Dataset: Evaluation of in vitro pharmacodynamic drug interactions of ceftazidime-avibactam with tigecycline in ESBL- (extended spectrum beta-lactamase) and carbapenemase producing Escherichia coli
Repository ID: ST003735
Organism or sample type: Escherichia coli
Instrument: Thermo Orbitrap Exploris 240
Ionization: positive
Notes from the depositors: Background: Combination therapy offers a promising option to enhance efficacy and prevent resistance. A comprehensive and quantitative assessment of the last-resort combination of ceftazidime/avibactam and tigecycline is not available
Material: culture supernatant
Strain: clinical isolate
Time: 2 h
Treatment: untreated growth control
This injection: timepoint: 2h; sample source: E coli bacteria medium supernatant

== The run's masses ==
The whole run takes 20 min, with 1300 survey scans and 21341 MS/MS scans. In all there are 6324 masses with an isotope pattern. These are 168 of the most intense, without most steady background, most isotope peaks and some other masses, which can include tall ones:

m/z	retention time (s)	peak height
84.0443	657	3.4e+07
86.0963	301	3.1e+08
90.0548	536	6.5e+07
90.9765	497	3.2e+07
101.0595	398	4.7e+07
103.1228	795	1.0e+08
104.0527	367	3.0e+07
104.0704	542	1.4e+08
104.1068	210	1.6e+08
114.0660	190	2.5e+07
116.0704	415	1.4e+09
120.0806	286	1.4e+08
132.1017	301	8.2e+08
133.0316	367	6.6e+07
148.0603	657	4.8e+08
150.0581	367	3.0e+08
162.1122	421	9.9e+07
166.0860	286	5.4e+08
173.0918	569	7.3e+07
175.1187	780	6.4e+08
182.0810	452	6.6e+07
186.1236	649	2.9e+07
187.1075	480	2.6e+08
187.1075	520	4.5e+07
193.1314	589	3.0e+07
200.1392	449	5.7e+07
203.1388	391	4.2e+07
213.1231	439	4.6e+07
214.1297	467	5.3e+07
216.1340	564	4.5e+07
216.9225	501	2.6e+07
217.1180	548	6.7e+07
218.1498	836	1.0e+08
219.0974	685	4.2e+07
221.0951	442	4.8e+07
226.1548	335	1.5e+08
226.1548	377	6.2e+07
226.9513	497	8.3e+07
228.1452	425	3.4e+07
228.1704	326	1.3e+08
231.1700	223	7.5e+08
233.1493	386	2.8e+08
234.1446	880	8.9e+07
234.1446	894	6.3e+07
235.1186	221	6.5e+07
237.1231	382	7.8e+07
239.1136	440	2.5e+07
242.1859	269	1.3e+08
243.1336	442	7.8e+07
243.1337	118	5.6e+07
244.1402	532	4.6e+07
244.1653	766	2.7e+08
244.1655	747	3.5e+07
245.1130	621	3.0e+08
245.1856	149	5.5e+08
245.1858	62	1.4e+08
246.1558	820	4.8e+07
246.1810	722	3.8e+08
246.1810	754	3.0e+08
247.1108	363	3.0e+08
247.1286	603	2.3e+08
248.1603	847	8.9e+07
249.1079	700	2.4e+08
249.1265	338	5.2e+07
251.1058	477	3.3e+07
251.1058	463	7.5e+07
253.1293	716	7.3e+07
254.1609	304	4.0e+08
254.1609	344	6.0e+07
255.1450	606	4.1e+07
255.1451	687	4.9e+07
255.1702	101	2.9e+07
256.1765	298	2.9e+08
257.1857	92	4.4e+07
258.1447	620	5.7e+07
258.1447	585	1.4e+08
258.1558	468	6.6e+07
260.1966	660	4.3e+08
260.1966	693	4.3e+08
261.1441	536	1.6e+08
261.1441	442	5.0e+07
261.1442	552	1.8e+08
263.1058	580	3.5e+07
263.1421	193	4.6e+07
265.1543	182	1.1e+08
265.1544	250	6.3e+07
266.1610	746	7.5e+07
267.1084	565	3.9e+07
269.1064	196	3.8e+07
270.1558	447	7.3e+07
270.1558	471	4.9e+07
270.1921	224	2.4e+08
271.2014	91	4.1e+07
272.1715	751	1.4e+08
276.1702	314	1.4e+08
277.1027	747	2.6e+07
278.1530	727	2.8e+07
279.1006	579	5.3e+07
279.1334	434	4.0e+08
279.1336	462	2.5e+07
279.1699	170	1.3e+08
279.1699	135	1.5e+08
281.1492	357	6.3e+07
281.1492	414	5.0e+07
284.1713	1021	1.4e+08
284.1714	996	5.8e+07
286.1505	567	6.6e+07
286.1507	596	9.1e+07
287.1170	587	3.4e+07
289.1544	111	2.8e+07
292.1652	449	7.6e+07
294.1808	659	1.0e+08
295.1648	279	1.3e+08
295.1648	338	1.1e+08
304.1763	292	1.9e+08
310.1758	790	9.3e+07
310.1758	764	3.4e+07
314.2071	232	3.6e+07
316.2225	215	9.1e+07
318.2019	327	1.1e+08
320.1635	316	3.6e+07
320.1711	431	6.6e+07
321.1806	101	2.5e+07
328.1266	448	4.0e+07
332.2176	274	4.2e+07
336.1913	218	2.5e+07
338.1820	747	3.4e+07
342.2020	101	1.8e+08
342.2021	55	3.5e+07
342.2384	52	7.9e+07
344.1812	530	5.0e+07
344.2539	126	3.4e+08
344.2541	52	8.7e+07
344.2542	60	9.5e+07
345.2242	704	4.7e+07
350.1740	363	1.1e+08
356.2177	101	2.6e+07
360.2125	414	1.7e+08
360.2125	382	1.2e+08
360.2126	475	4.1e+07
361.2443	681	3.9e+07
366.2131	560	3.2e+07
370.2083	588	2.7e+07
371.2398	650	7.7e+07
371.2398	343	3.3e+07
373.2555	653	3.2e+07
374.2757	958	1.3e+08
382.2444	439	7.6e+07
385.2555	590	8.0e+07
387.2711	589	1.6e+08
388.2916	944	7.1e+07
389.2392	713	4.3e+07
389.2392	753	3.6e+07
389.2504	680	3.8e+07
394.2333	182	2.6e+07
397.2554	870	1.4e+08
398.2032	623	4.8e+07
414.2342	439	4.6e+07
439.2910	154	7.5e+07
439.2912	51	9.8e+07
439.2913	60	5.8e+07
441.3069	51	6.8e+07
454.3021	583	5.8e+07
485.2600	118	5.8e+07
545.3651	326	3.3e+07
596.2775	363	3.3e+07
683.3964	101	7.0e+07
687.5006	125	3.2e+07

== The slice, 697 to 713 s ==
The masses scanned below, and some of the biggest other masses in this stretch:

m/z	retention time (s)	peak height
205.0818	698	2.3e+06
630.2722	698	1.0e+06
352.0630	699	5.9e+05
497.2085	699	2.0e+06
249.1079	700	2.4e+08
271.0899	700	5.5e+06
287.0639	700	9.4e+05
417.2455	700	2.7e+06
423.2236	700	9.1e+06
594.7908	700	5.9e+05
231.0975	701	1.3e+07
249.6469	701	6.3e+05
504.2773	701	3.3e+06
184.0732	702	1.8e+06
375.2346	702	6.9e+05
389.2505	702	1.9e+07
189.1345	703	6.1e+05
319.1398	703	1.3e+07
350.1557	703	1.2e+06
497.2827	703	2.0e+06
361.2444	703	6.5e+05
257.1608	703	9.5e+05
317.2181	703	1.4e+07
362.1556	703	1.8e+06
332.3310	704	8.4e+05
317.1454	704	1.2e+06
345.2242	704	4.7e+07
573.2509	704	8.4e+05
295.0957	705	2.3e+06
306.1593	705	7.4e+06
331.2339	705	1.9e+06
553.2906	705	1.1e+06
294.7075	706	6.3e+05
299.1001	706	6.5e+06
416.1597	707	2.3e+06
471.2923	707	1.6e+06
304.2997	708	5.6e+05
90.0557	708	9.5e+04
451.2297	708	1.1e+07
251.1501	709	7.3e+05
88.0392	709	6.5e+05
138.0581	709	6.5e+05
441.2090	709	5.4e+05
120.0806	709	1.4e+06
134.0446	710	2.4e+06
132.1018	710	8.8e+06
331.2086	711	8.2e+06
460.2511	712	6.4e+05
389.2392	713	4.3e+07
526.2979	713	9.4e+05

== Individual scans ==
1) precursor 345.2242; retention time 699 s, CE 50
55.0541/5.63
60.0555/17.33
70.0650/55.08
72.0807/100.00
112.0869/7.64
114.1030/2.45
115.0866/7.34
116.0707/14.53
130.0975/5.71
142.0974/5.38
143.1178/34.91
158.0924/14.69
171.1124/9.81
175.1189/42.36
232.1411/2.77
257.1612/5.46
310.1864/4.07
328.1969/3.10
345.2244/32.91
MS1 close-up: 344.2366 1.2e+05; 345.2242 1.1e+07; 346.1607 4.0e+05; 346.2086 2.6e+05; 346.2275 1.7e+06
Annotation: Ion C14H29N6O4+, likely [M+H]+ of C14H28N6O4; structure open. Likely class: Polypeptides.
Assigned peaks: m/z 345.2244 C14H29N6O4+ precursor; m/z 310.1864 C14H24N5O3+ loss of H2O + NH3; m/z 257.1612 C11H21N4O3+ loss of C3H8N2O; m/z 175.1189 C6H15N4O2+; m/z 171.1124 C8H15N2O2+; m/z 158.0924 C6H12N3O2+; m/z 143.1178 C7H15N2O+; m/z 142.0974 C6H12N3O+; m/z 130.0975 C5H12N3O+; m/z 116.0707 C5H10NO2+; m/z 115.0866 C5H11N2O+; m/z 112.0869 C5H10N3+; m/z 72.0807 C4H10N+; m/z 70.0650 C4H8N+; m/z 55.0541 C4H7+
Possible structures for C14H28N6O4 [M+H]+ (probability): 0.38 alanylvalylarginine, CC(N)C(=O)NC(C(=O)NC(CCCN=C(N)N)C(=O)O)C(C)C; 0.62 other

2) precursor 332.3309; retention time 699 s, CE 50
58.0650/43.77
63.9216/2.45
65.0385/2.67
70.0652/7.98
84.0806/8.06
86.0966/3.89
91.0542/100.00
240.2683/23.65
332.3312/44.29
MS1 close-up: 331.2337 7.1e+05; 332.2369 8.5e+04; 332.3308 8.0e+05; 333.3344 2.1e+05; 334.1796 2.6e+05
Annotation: Composition C23H42N+; not identified further.
Assigned peaks: m/z 332.3312 C23H42N+ precursor; m/z 240.2683 C16H34N+ loss of C7H8; m/z 91.0542 C7H7+; m/z 84.0806 C5H10N+; m/z 70.0652 C4H8N+; m/z 58.0650 C3H8N+

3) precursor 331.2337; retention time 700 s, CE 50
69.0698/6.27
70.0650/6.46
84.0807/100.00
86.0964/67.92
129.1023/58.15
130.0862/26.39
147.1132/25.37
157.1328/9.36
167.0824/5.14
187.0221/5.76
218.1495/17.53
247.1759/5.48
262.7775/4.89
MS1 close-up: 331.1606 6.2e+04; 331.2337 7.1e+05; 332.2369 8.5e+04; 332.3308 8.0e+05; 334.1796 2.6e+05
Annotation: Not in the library, but it fragments like isoleucylisoleucyllysine (CCC(C)C(N)C(=O)NC(C(=O)NC(CCCCN)C(=O)O)C(C)CC) offset by -42.0470 = -C3H6. So [M+H]+ of C15H30N4O4. Treat the relationship as a lead only.
Assigned peaks: m/z 218.1495 C9H20N3O3+; m/z 157.1328 C8H17N2O+; m/z 147.1132 C6H15N2O2+; m/z 130.0862 C6H12NO2+; m/z 129.1023 C6H13N2O+; m/z 86.0964 C5H12N+; m/z 84.0807 C5H10N+; m/z 70.0650 C4H8N+

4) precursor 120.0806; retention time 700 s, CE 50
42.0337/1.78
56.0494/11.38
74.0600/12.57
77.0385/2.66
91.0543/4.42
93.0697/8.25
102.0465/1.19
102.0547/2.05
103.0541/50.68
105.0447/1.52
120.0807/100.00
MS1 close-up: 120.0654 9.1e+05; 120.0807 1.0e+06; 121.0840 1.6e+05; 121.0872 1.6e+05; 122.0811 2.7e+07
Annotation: Composition C8H10N+; not identified further. May be an in-source fragment.
Assigned peaks: m/z 120.0807 C8H10N+ precursor; m/z 103.0541 C8H7+ loss of NH3; m/z 93.0697 C7H9+ loss of HCN; m/z 91.0543 C7H7+ loss of CH3N; m/z 77.0385 C6H5+ loss of C2H5N; m/z 56.0494 C3H6N+ loss of C5H4

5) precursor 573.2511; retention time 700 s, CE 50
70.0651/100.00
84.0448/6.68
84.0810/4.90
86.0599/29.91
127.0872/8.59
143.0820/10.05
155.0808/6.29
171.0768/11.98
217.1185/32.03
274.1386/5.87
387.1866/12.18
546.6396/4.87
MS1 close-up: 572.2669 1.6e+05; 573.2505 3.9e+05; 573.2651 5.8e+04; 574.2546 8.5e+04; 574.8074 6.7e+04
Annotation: Ion C23H37N6O11+, likely [M+H]+ of C23H36N6O11; structure open.
Assigned peaks: m/z 171.0768 C7H11N2O3+; m/z 155.0808 C7H11N2O2+; m/z 143.0820 C6H11N2O2+; m/z 127.0872 C6H11N2O+; m/z 86.0599 C4H8NO+; m/z 84.0810 C5H10N+; m/z 84.0448 C4H6NO+; m/z 70.0651 C4H8N+

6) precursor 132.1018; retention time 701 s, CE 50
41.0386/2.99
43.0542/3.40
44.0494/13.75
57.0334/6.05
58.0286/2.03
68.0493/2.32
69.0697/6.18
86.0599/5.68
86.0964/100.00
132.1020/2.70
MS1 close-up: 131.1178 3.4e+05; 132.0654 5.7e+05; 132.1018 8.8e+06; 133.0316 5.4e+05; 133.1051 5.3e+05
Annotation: Formula C6H13NO2, ion [M+H]+. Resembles Leucine (CC(C)CC(N)C(=O)O) but not peak for peak; possibly an isomer. Ambiguous: Norleucine (CCCCC(N)C(=O)O) fits too.
Assigned peaks: m/z 132.1020 C6H14NO2+ precursor; m/z 86.0964 C5H12N+ loss of CH2O2; m/z 69.0697 C5H9+ loss of CH5NO2; m/z 44.0494 C2H6N+ loss of C4H8O2; m/z 43.0542 C3H7+ loss of C3H7NO2; m/z 41.0386 C3H5+ loss of C3H9NO2

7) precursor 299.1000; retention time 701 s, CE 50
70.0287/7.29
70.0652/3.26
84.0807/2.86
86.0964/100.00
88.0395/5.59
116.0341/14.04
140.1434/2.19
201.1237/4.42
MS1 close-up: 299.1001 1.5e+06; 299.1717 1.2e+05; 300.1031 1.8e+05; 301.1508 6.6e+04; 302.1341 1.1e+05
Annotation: Ion C9H20N2O7P+, likely [M+H]+ of C9H19N2O7P; structure open.
Assigned peaks: m/z 201.1237 C9H17N2O3+ loss of H3PO4; m/z 116.0341 C4H6NO3+; m/z 88.0395 C3H6NO2+; m/z 86.0964 C5H12N+; m/z 70.0287 C3H4NO+
Possible structures for C9H19N2O7P [M+H]+ (probability): 0.19 CCC(C)C(N)C(=O)NC(COP(=O)(O)O)C(=O)O (in silico); 0.04 CC(C)CC(N)C(=O)NC(COP(=O)(O)O)C(=O)O (in silico); 0.77 other

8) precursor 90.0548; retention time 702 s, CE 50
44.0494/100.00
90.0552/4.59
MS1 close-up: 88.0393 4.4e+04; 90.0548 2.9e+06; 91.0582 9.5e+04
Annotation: Ion C3H8NO2+, likely [M+H]+ of C3H7NO2; structure open.
Assigned peaks: m/z 90.0552 C3H8NO2+ precursor; m/z 44.0494 C2H6N+ loss of CH2O2
Possible structures for C3H7NO2 [M+H]+ (probability): 0.26 Alanine, CC(N)C(=O)O; 0.13 Sarcosine, CNCC(=O)O; 0.61 other

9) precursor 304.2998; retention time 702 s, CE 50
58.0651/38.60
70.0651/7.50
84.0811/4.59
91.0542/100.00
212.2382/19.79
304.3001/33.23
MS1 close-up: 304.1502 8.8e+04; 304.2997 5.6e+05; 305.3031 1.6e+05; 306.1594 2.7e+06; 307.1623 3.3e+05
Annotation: Composition C21H38N+; not identified further.
Assigned peaks: m/z 304.3001 C21H38N+ precursor; m/z 91.0542 C7H7+; m/z 84.0811 C5H10N+; m/z 70.0651 C4H8N+; m/z 58.0651 C3H8N+

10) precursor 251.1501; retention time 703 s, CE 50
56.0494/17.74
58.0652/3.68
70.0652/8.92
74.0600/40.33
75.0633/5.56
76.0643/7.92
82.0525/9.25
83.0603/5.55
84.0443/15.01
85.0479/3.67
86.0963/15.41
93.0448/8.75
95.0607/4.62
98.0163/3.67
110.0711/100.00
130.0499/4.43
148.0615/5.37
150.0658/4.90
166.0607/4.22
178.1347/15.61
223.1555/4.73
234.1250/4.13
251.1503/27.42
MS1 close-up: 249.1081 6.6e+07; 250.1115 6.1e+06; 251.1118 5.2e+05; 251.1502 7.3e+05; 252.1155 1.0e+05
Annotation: Composition C12H19N4O2+; not identified further.
Assigned peaks: m/z 251.1503 C12H19N4O2+ precursor; m/z 223.1555 C11H19N4O+ loss of CO; m/z 178.1347 C10H16N3+ loss of C2H3NO2; m/z 166.0607 C7H8N3O2+ loss of C5H11N; m/z 150.0658 C7H8N3O+; m/z 110.0711 C5H8N3+; m/z 95.0607 C5H7N2+; m/z 93.0448 C5H5N2+; m/z 86.0963 C5H12N+; m/z 84.0443 C4H6NO+; m/z 83.0603 C4H7N2+; m/z 74.0600 C3H8NO+; m/z 70.0652 C4H8N+; m/z 56.0494 C3H6N+
Possible structures for C12H18N4O2 [M+H]+ (probability): 0.26 Cyclo(histidyl-leucyl), CC(C)CC1NC(=O)C(Cc2cnc[nH]2)NC1=O; 0.74 other

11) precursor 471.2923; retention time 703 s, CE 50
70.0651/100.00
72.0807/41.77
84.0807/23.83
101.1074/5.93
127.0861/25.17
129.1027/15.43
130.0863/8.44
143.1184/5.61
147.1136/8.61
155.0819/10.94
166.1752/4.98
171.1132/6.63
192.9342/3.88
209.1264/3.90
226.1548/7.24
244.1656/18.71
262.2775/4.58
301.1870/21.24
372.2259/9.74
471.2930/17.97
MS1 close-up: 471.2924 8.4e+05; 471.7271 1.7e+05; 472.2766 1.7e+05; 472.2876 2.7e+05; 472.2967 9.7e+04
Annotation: Ion C21H39N6O6+, likely [M+H]+ of C21H38N6O6; structure open.
Assigned peaks: m/z 471.2930 C21H39N6O6+ precursor; m/z 301.1870 C13H25N4O4+; m/z 244.1656 C11H22N3O3+; m/z 226.1548 C11H20N3O2+; m/z 171.1132 C8H15N2O2+; m/z 155.0819 C7H11N2O2+; m/z 147.1136 C6H15N2O2+; m/z 143.1184 C7H15N2O+; m/z 130.0863 C6H12NO2+; m/z 129.1027 C6H13N2O+; m/z 127.0861 C6H11N2O+; m/z 101.1074 C5H13N2+; m/z 84.0807 C5H10N+; m/z 72.0807 C4H10N+; m/z 70.0651 C4H8N+
Possible structures for C21H38N6O6 [M+H]+ (probability): 0.20 CC(NC(=O)C(N)C(C)C)C(=O)NCC(=O)N1CCCC1C(=O)NC(CCCCN)C(=O)O (in silico); 0.80 other

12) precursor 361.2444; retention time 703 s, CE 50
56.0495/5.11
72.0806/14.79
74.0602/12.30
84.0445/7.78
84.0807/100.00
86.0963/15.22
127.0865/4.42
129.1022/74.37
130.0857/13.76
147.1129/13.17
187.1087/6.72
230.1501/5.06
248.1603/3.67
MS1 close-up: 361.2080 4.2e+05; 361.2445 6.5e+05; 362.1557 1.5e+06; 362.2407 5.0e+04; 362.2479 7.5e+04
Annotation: Ion C16H33N4O5+, likely [M+H]+ of C16H32N4O5; structure open.
Assigned peaks: m/z 230.1501 C10H20N3O3+; m/z 147.1129 C6H15N2O2+; m/z 130.0857 C6H12NO2+; m/z 129.1022 C6H13N2O+; m/z 127.0865 C6H11N2O+; m/z 86.0963 C5H12N+; m/z 84.0807 C5H10N+; m/z 84.0445 C4H6NO+; m/z 74.0602 C3H8NO+; m/z 72.0806 C4H10N+; m/z 56.0495 C3H6N+
Possible structures for C16H32N4O5 [M+H]+ (probability): 0.27 Thr-Lys-Leu, CC(C)CC(NC(=O)C(CCCCN)NC(=O)C(N)C(C)O)C(=O)O; 0.05 Thr-Lys-Ile, CCC(C)C(NC(=O)C(CCCCN)NC(=O)C(N)C(C)O)C(=O)O; 0.68 other

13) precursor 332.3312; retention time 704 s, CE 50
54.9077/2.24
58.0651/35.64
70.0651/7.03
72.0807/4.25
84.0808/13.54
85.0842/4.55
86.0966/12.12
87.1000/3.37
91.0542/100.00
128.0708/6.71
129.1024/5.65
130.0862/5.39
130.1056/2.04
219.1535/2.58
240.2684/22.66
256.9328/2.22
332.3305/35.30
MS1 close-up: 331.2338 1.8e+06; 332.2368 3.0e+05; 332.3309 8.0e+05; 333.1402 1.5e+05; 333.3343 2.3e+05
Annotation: [M]+ of C23H42N: Benzyl-dimethyl-tetradecylammonium, CCCCCCCCCCCCCC[N+](C)(C)Cc1ccccc1, or an isomer much like it. Likely class: Benzene and substituted derivatives.
Assigned peaks: m/z 332.3305 C23H42N+ precursor; m/z 240.2684 C16H34N+ loss of C7H8; m/z 91.0542 C7H7+; m/z 86.0966 C5H12N+; m/z 84.0808 C5H10N+; m/z 72.0807 C4H10N+; m/z 70.0651 C4H8N+; m/z 58.0651 C3H8N+

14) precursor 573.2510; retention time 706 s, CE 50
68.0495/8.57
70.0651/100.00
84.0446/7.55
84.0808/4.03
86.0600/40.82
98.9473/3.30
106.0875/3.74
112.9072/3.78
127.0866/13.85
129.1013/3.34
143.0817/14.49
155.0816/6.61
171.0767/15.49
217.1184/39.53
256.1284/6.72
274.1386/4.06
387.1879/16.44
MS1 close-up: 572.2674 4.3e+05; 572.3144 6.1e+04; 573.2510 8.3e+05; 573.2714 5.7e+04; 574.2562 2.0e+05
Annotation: Ion C23H37N6O11+, likely [M+H]+ of C23H36N6O11; structure open.
Assigned peaks: m/z 387.1879 C16H27N4O7+; m/z 256.1284 C11H18N3O4+; m/z 217.1184 C9H17N2O4+; m/z 171.0767 C7H11N2O3+; m/z 155.0816 C7H11N2O2+; m/z 143.0817 C6H11N2O2+; m/z 127.0866 C6H11N2O+; m/z 86.0600 C4H8NO+; m/z 84.0808 C5H10N+; m/z 84.0446 C4H6NO+; m/z 70.0651 C4H8N+; m/z 68.0495 C4H6N+

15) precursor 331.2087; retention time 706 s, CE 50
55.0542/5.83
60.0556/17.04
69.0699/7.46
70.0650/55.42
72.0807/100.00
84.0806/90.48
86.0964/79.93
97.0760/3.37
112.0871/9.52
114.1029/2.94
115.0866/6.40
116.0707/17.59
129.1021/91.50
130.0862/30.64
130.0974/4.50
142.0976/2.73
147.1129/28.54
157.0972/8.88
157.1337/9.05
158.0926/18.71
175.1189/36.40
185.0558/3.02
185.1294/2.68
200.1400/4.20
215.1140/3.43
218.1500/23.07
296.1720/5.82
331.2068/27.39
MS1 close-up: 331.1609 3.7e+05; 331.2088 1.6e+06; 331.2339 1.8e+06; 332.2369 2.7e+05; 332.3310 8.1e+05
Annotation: Ion C13H27N6O4+, likely [M+H]+ of C13H26N6O4; structure open.
Assigned peaks: m/z 331.2068 C13H27N6O4+ precursor; m/z 296.1720 C13H22N5O3+ loss of H2O + NH3; m/z 218.1500 C9H20N3O3+; m/z 200.1400 C9H18N3O2+; m/z 175.1189 C6H15N4O2+; m/z 158.0926 C6H12N3O2+; m/z 157.1337 C8H17N2O+; m/z 157.0972 C7H13N2O2+; m/z 147.1129 C6H15N2O2+; m/z 130.0974 C5H12N3O+; m/z 130.0862 C6H12NO2+; m/z 129.1021 C6H13N2O+; m/z 116.0707 C5H10NO2+; m/z 115.0866 C5H11N2O+; m/z 112.0871 C5H10N3+; m/z 86.0964 C5H12N+; m/z 84.0806 C5H10N+; m/z 72.0807 C4H10N+; m/z 70.0650 C4H8N+; m/z 69.0699 C5H9+; m/z 55.0542 C4H7+
Possible structures for C13H26N6O4 [M+H]+ (probability): 0.10 Val-Gly-Arg, CC(C)C(N)C(=O)NCC(=O)NC(CCCN=C(N)N)C(=O)O; 0.90 other

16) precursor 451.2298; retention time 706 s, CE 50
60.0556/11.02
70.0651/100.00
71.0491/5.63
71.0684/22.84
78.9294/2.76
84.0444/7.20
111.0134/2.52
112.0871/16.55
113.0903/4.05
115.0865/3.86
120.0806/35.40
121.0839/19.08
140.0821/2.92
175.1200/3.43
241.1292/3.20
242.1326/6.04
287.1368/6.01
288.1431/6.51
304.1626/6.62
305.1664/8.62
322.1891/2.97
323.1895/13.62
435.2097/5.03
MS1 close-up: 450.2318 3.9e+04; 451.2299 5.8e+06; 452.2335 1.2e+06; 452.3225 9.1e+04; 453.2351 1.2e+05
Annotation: Tentatively Arg-Glu-Phe, NC(N)=NCCCC(N)C(=O)NC(CCC(=O)O)C(=O)NC(Cc1ccccc1)C(=O)O or a related isomer (C20H30N6O6, [M+H]+).
Assigned peaks: m/z 288.1431 C13H22NO6+; m/z 120.0806 C8H10N+; m/z 112.0871 C5H10N3+; m/z 84.0444 C4H6NO+; m/z 71.0491 C4H7O+; m/z 70.0651 C4H8N+

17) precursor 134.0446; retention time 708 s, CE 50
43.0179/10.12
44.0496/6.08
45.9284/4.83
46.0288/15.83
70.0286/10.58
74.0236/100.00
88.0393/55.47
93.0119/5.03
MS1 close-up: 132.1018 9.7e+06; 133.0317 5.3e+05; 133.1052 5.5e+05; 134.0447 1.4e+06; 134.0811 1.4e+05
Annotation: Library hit: Aspartic acid; C4H7NO4; [M+H]+; NC(CC(=O)O)C(=O)O.
Assigned peaks: m/z 88.0393 C3H6NO2+ loss of CH2O2; m/z 74.0236 C2H4NO2+ loss of C2H4O2; m/z 70.0286 C3H4NO+ loss of CH2O2 + H2O; m/z 46.0288 CH4NO+ loss of C3H4O3; m/z 43.0179 C2H3O+ loss of C2H5NO3

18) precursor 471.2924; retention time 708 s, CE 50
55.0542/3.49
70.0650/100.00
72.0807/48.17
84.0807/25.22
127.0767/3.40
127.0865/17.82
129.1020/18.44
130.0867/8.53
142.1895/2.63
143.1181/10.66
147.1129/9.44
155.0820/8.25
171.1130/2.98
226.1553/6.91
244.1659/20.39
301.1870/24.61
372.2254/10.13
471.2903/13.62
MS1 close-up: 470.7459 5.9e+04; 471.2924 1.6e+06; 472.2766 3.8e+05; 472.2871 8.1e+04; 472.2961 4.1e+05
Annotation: Ion C21H39N6O6+, likely [M+H]+ of C21H38N6O6; structure open.
Assigned peaks: m/z 471.2903 C21H39N6O6+ precursor; m/z 372.2254 C18H32N2O6+•; m/z 301.1870 C13H25N4O4+; m/z 244.1659 C11H22N3O3+; m/z 226.1553 C11H20N3O2+; m/z 155.0820 C7H11N2O2+; m/z 147.1129 C6H15N2O2+; m/z 143.1181 C7H15N2O+; m/z 130.0867 C6H12NO2+; m/z 129.1020 C6H13N2O+; m/z 127.0865 C6H11N2O+; m/z 84.0807 C5H10N+; m/z 72.0807 C4H10N+; m/z 70.0650 C4H8N+
Possible structures for C21H38N6O6 [M+H]+ (probability): 0.20 CC(NC(=O)C(N)C(C)C)C(=O)NCC(=O)N1CCCC1C(=O)NC(CCCCN)C(=O)O (in silico); 0.80 other

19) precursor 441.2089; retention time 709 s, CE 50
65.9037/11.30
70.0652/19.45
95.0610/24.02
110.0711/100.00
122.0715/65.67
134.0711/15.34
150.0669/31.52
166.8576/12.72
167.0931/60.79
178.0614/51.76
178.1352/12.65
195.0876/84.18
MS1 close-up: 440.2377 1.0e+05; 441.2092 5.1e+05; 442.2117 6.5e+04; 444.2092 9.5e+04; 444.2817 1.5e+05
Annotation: Ion C18H29N6O7+, likely [M+H]+ of C18H28N6O7; structure open.
Assigned peaks: m/z 195.0876 C8H11N4O2+; m/z 178.1352 C12H18O+•; m/z 178.0614 C8H8N3O2+; m/z 167.0931 C7H11N4O+; m/z 150.0669 C7H8N3O+; m/z 134.0711 C7H8N3+; m/z 122.0715 C6H8N3+; m/z 110.0711 C5H8N3+; m/z 95.0610 C5H7N2+; m/z 70.0652 C4H8N+

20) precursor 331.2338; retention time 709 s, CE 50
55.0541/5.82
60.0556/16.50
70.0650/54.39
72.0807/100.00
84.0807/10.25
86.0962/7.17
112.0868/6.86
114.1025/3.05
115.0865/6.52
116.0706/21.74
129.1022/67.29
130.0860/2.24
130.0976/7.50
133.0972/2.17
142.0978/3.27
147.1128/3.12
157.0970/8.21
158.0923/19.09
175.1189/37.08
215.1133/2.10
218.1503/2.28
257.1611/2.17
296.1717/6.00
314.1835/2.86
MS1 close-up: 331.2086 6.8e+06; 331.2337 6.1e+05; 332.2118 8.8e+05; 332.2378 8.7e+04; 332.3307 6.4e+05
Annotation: Ion C15H31N4O4+, likely [M+H]+ of C15H30N4O4; structure open.
Assigned peaks: m/z 175.1189 C6H15N4O2+; m/z 158.0923 C6H12N3O2+; m/z 157.0970 C7H13N2O2+; m/z 130.0976 C5H12N3O+; m/z 129.1022 C6H13N2O+; m/z 116.0706 C5H10NO2+; m/z 115.0865 C5H11N2O+; m/z 112.0868 C5H10N3+; m/z 86.0962 C5H12N+; m/z 84.0807 C5H10N+; m/z 72.0807 C4H10N+; m/z 70.0650 C4H8N+; m/z 55.0541 C4H7+

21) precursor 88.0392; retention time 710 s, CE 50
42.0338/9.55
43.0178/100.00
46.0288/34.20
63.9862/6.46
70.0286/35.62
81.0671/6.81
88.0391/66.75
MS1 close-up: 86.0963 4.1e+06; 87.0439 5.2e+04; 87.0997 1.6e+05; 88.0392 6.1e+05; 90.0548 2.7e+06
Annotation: Comes out with scan 17, which has this ion among its fragments, so it may be a piece broken off in the ion source. From this scan alone: Composition C3H6NO2+; not identified further. May be an in-source fragment.
Assigned peaks: m/z 88.0391 C3H6NO2+ precursor; m/z 70.0286 C3H4NO+ loss of H2O; m/z 46.0288 CH4NO+ loss of C2H2O; m/z 43.0178 C2H3O+ loss of CH3NO; m/z 42.0338 C2H4N+ loss of CH2O2

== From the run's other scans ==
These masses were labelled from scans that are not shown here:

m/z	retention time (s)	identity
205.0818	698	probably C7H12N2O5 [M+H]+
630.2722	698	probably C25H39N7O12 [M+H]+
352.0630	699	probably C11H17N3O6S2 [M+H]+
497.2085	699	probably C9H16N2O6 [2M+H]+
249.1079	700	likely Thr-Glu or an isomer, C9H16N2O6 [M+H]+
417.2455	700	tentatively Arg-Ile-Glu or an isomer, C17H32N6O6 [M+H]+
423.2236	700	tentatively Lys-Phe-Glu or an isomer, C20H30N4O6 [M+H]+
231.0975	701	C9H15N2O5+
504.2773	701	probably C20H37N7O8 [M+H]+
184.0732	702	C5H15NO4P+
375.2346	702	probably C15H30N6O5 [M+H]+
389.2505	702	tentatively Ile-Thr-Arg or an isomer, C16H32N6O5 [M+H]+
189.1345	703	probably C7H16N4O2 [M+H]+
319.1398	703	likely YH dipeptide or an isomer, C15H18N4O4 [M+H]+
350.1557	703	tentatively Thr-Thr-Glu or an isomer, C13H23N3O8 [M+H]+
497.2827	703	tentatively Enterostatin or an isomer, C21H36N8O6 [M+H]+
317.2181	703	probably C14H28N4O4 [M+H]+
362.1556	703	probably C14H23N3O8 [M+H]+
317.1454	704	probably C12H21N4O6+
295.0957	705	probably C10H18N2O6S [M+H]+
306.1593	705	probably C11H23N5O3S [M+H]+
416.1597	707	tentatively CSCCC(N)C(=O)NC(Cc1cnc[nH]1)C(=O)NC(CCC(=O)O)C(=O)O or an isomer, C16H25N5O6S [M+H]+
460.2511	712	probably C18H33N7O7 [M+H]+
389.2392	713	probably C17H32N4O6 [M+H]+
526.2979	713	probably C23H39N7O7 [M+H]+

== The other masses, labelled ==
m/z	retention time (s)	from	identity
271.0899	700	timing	probably [M+Na]+ of the molecule that gives 249.1079 (likely Thr-Glu or an isomer)
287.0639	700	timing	probably [M+K]+ of the molecule that gives 249.1079 (likely Thr-Glu or an isomer)
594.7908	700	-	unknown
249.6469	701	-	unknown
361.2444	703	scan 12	probably C16H32N4O5 [M+H]+
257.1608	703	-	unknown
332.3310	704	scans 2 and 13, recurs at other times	Benzyl-dimethyl-tetradecylammonium or an isomer, C23H42N [M]+, usually a lab contaminant (perhaps background, or a peak's tail)
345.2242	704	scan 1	probably C14H28N6O4 [M+H]+
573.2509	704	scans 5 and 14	probably C23H36N6O11 [M+H]+
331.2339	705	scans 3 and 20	probably C15H30N4O4 [M+H]+
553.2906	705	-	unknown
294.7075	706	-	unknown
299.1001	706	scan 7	probably C9H19N2O7P [M+H]+
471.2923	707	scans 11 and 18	probably C21H38N6O6 [M+H]+
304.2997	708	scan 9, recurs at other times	C21H38N+ (perhaps background, or a peak's tail)
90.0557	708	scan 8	probably C3H7NO2 [M+H]+
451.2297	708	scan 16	tentatively Arg-Glu-Phe or an isomer, C20H30N6O6 [M+H]+
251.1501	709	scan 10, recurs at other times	C12H19N4O2+ (perhaps background, or a peak's tail)
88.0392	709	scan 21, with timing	C3H6NO2+, probably an in-source fragment of the molecule that gives 134.0446 (putatively Aspartic acid)
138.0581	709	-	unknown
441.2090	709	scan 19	probably C18H28N6O7 [M+H]+
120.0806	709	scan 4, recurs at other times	C8H10N+ (perhaps background, or a peak's tail)
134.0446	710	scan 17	putatively Aspartic acid, C4H7NO4 [M+H]+
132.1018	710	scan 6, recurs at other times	tentatively Leucine or an isomer, C6H13NO2 [M+H]+ (perhaps background, or a peak's tail)
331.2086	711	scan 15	probably C13H26N6O4 [M+H]+

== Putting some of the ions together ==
- At 700 s, 3 masses probably come from one molecule, likely Thr-Glu or an isomer (C9H16N2O6): 249.1079 [M+H]+, 271.0899 [M+Na]+ and 287.0639 [M+K]+.
- At 710 s, 2 masses probably come from one molecule, putatively Aspartic acid (C4H7NO4): 134.0446 [M+H]+ and 88.0392 fragment.